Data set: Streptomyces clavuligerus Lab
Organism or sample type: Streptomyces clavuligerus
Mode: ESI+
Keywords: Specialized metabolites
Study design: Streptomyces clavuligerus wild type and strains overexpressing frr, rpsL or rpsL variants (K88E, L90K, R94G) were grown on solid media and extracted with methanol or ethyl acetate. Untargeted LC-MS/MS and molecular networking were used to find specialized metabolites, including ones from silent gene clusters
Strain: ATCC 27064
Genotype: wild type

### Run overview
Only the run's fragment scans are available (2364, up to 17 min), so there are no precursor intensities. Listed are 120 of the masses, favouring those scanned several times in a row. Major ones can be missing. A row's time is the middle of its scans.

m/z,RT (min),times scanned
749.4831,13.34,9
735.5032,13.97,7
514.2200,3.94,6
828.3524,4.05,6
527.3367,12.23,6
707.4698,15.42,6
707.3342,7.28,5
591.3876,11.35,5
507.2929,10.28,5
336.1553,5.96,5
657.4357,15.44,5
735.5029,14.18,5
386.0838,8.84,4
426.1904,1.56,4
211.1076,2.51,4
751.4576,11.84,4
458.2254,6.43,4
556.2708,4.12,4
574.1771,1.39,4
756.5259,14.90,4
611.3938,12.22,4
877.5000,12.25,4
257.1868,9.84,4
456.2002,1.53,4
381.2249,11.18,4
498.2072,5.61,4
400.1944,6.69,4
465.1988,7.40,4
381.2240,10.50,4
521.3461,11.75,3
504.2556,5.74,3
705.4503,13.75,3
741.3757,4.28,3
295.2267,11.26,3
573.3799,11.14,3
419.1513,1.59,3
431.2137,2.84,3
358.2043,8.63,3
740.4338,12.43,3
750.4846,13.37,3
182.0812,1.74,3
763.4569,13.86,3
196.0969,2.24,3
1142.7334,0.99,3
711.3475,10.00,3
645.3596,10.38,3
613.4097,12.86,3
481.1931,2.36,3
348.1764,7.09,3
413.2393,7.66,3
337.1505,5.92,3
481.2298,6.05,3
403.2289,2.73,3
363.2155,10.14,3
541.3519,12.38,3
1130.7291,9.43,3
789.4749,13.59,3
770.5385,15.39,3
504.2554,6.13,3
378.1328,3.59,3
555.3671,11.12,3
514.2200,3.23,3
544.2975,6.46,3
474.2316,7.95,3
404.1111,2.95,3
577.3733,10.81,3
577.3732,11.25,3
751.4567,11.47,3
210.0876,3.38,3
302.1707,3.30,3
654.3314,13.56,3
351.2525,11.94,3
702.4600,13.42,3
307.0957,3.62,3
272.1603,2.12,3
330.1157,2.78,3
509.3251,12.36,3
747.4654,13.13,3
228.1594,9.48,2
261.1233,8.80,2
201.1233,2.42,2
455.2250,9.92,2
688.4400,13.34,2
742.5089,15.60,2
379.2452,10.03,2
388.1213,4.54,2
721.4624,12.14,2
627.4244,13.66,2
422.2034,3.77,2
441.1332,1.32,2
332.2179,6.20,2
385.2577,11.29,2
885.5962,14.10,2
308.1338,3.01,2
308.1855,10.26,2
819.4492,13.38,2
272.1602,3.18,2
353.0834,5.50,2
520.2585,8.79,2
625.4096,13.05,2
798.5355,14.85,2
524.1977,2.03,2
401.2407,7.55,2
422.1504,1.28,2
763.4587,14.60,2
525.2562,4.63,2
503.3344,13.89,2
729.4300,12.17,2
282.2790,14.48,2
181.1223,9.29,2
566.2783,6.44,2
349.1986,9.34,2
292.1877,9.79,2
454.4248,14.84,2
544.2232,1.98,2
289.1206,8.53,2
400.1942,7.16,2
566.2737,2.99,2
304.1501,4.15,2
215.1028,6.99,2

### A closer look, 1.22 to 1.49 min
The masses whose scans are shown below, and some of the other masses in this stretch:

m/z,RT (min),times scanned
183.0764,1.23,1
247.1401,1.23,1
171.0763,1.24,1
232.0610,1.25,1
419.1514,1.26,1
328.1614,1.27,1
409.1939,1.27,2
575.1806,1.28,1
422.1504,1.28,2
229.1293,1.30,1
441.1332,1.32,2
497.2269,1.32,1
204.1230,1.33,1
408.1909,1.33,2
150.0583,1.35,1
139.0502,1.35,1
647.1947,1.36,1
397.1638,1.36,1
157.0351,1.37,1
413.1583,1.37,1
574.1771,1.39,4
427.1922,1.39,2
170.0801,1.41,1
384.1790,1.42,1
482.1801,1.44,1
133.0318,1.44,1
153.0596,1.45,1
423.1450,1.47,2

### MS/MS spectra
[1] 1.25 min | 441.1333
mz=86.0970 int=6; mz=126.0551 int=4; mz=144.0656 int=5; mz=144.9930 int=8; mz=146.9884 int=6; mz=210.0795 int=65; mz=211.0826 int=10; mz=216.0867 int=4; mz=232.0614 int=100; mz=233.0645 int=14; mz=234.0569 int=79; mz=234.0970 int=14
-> Best ion formula, uncertain: C14H30N2NaO8S2+. (p = 0.86). Class: Oxazinanes.
Fragment ions: m/z 86.0970 C5H12N+; m/z 126.0551 C6H8NO2+; m/z 144.0656 C6H10NO3+; m/z 144.9930 C3H6NaO3S+; m/z 210.0795 C7H16NO4S+; m/z 234.0970 C9H16NO6+

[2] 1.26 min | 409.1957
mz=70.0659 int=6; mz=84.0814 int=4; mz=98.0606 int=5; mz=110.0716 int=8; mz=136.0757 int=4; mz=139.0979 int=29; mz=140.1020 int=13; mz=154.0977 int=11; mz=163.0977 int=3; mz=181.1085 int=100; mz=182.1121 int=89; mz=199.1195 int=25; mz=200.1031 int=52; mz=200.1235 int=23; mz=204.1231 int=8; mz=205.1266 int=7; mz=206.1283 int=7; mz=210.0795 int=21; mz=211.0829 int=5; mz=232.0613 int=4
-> Fragments with one fitting formula: 154.0977 C7H12N3O+, 139.0979 C6H11N4+, 110.0716 C5H8N3+. No confident formula. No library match.

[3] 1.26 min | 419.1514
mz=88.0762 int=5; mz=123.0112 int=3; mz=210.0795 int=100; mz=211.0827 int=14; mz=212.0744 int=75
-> The ion is C14H31N2O8S2+. (p = 0.97). Class: Oxazinanes.
Fragment ions: m/z 88.0762 C4H10NO+; m/z 210.0795 C7H16NO4S+; m/z 212.0744 C10H14NO2S+

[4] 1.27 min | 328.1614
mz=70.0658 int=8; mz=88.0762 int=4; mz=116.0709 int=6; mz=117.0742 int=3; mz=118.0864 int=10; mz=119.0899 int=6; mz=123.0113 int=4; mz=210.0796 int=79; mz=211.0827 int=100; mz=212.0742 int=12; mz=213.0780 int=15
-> Fragments with one fitting formula: 118.0864 C5H12NO2+, 116.0709 C5H10NO2+. No confident formula. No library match.

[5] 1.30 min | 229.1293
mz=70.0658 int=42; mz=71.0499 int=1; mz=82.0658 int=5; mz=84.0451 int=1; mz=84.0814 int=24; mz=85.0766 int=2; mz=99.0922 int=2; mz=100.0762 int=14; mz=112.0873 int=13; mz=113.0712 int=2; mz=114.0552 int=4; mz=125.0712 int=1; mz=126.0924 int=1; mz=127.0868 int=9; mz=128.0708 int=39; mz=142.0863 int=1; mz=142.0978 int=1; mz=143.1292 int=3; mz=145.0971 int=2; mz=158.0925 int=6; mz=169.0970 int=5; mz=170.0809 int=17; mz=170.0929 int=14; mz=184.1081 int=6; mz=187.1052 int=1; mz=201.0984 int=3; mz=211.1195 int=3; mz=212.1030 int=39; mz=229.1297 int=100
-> Ion C9H17N4O3+, likely [M+H]+ of C9H16N4O3; structure open. (p = 0.77). Class: Carboxylic acids and derivatives.
Fragment ions: m/z 70.0658 C4H8N+; m/z 82.0658 C5H8N+; m/z 84.0814 C5H10N+; m/z 100.0762 C5H10NO+; m/z 112.0873 C5H10N3+; m/z 113.0712 C5H9N2O+; m/z 114.0552 C5H8NO2+; m/z 127.0868 C6H11N2O+; m/z 128.0708 C6H10NO2+; m/z 143.1292 C6H15N4+; m/z 158.0925 C6H12N3O2+; m/z 169.0970 C8H13N2O2+; m/z 170.0809 C8H12NO3+; m/z 170.0929 C7H12N3O2+; m/z 184.1081 C8H14N3O2+; m/z 201.0984 C7H13N4O3+; m/z 211.1195 C9H15N4O2+; m/z 212.1030 C9H14N3O3+; m/z 229.1297 C9H17N4O3+ (precursor)

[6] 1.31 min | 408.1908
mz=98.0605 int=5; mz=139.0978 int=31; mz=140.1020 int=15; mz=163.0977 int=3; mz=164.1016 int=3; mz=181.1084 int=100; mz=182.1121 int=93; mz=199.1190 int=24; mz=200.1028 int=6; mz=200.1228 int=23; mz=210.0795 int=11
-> Fragments with one fitting formula: 139.0978 C6H11N4+. Candidate ion formulas, none certain: C15H30N5O6S+, score 0.17. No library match.

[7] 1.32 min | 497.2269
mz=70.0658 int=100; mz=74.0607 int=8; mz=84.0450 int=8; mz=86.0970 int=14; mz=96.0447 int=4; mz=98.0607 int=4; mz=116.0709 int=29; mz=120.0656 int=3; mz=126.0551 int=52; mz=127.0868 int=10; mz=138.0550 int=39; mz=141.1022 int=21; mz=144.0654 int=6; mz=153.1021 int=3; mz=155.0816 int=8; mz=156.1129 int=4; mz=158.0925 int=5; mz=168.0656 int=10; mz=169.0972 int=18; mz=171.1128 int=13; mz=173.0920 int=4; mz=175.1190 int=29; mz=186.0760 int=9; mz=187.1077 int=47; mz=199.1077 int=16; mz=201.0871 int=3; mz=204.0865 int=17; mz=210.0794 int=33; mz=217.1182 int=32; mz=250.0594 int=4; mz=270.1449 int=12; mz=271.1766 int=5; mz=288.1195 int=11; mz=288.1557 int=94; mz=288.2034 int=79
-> Fragments with one fitting formula: 171.1128 C8H15N2O2+, 169.0972 C8H13N2O2+, 168.0656 C8H10NO3+, 158.0925 C6H12N3O2+, 155.0816 C7H11N2O2+, 144.0654 C6H10NO3+, 141.1022 C7H13N2O+, 138.0550 C7H8NO2+, 127.0868 C6H11N2O+, 126.0551 C6H8NO2+, 116.0709 C5H10NO2+, 86.0970 C5H12N+. No confident formula. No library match.

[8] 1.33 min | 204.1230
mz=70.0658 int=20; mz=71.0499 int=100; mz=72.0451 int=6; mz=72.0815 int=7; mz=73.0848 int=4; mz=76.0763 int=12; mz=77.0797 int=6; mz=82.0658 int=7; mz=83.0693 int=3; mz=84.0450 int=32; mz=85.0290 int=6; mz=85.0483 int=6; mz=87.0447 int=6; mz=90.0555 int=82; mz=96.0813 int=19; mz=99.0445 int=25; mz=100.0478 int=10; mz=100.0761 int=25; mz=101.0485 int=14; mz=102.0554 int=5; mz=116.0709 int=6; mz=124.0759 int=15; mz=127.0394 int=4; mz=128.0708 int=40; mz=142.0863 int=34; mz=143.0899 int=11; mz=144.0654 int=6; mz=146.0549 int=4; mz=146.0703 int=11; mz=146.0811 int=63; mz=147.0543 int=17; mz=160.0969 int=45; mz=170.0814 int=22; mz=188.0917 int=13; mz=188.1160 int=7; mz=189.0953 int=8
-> The ion is C9H18NO4+. (p = 1.00).
Fragment ions: m/z 70.0658 C4H8N+; m/z 71.0499 C4H7O+; m/z 72.0451 C3H6NO+; m/z 72.0815 C4H10N+; m/z 76.0763 C3H10NO+; m/z 82.0658 C5H8N+; m/z 84.0450 C4H6NO+; m/z 85.0290 C4H5O2+; m/z 87.0447 C4H7O2+; m/z 90.0555 C3H8NO2+; m/z 96.0813 C6H10N+; m/z 99.0445 C5H7O2+; m/z 100.0761 C5H10NO+; m/z 102.0554 C4H8NO2+; m/z 116.0709 C5H10NO2+; m/z 124.0759 C7H10NO+; m/z 128.0708 C6H10NO2+; m/z 142.0863 C7H12NO2+; m/z 144.0654 C6H10NO3+; m/z 146.0811 C6H12NO3+; m/z 160.0969 C7H14NO3+; m/z 170.0814 C8H12NO3+; m/z 188.0917 C8H14NO4+

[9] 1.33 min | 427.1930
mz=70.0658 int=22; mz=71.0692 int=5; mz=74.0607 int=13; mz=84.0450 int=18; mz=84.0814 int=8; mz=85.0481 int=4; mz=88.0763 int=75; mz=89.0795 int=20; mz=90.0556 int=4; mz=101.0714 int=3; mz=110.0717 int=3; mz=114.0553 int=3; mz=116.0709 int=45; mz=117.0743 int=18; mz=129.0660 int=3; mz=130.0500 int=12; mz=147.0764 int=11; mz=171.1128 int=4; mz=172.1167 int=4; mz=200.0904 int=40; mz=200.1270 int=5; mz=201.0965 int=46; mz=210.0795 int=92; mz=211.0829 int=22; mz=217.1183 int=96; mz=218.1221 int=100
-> Fragments with one fitting formula: 147.0764 C5H11N2O3+, 130.0500 C5H8NO3+, 116.0709 C5H10NO2+, 88.0763 C4H10NO+, 84.0814 C5H10N+. No confident formula. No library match.

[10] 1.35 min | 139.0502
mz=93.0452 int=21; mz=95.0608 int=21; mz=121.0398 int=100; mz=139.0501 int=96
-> Likely Urocanic acid, O=C(O)C=Cc1cnc[nH]1 (C6H6N2O2, [M+H]+). (p = 0.81). Class: Azoles.
Chance of each structure for C6H6N2O2 [M+H]+: Urocanic acid, O=C(O)C=Cc1cnc[nH]1: 0.81; none of these: 0.19
Fragment ions: m/z 93.0452 C5H5N2+; m/z 95.0608 C5H7N2+; m/z 121.0398 C6H5N2O+; m/z 139.0501 C6H7N2O2+ (precursor)

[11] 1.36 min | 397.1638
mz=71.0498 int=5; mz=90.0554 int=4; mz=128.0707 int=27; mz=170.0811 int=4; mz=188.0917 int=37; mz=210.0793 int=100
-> Candidate ion formulas, none certain: C15H29N2O8S+, score 0.66. Assuming C15H29N2O8S+: assigned product ions: 210.0793 C7H16NO4S+, 188.0917 C8H14NO4+, 170.0811 C8H12NO3+, 128.0707 C6H10NO2+, 90.0554 C3H8NO2+, 71.0498 C4H7O+. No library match.

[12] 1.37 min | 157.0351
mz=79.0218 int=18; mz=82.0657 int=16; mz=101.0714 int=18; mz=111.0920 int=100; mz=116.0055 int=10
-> Best ion formula, uncertain: C4H13O2S2+. The call may need more than this one scan.

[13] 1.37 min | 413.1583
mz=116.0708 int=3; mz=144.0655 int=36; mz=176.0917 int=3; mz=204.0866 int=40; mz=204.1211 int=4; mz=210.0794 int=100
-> Losses from the precursor: C8H13NO5 to 210.0794. Fragments with one fitting formula: 144.0655 C6H10NO3+. No confident formula. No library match.

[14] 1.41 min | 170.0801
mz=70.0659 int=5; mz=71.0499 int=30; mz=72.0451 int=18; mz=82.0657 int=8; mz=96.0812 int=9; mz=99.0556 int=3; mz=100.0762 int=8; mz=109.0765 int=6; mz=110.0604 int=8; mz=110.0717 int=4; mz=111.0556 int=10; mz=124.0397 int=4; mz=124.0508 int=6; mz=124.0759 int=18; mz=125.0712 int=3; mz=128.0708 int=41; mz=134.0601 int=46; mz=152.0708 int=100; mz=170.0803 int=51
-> Losses from the precursor: H2O to 152.0708, 2 H2O to 134.0601, C2H2O to 128.0708, CH2O2 to 124.0759. Fragments with one fitting formula: 152.0708 C8H10NO2+, 128.0708 C6H10NO2+, 124.0759 C7H10NO+, 124.0508 C5H6N3O+, 111.0556 C5H7N2O+, 110.0604 C6H8NO+, 109.0765 C6H9N2+, 100.0762 C5H10NO+, 96.0812 C6H10N+. No confident formula. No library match.

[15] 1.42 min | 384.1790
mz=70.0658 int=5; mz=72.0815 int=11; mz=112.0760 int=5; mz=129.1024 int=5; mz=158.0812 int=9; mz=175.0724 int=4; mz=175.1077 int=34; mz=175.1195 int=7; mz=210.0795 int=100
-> Fragments with one fitting formula: 158.0812 C7H12NO3+, 112.0760 C6H10NO+. No confident formula. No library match.

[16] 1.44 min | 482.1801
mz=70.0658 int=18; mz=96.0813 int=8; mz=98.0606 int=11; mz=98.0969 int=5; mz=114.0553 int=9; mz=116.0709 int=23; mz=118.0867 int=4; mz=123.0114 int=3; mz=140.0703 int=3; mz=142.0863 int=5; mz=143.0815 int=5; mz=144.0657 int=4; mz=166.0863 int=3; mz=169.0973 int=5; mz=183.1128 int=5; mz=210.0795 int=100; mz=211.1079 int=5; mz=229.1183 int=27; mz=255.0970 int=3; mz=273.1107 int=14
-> Fragments with one fitting formula: 169.0973 C8H13N2O2+, 142.0863 C7H12NO2+, 116.0709 C5H10NO2+, 114.0553 C5H8NO2+, 98.0969 C6H12N+, 98.0606 C5H8NO+, 96.0813 C6H10N+. No confident formula. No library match.

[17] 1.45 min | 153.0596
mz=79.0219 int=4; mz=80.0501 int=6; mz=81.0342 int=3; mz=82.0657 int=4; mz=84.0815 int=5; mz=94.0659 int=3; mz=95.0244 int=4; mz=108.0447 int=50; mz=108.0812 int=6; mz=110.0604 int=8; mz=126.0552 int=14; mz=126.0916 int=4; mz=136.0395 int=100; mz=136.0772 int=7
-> Fragments with one fitting formula: 108.0812 C7H10N+. No confident formula. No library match.

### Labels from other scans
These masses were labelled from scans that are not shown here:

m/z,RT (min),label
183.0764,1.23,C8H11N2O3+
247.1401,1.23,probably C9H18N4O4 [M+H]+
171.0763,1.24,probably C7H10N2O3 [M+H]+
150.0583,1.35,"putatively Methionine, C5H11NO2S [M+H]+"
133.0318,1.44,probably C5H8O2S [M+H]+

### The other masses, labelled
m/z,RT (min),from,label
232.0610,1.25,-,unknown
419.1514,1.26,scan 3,C14H31N2O8S2+
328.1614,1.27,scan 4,unknown
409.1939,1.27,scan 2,unknown
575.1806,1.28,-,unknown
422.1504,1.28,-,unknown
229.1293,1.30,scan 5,probably C9H16N4O3 [M+H]+
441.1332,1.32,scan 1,tentatively C14H30N2NaO8S2+
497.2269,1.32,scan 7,unknown
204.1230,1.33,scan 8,C9H18NO4+
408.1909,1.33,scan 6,unknown
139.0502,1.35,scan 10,"likely Urocanic acid, C6H6N2O2 [M+H]+"
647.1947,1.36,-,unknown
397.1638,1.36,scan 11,unknown
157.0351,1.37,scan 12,tentatively C4H13O2S2+
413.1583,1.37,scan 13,unknown
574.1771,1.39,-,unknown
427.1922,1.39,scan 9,unknown
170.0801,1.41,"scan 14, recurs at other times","unknown (perhaps background, or a peak's tail)"
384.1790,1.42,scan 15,unknown
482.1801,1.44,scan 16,unknown
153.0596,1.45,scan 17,unknown
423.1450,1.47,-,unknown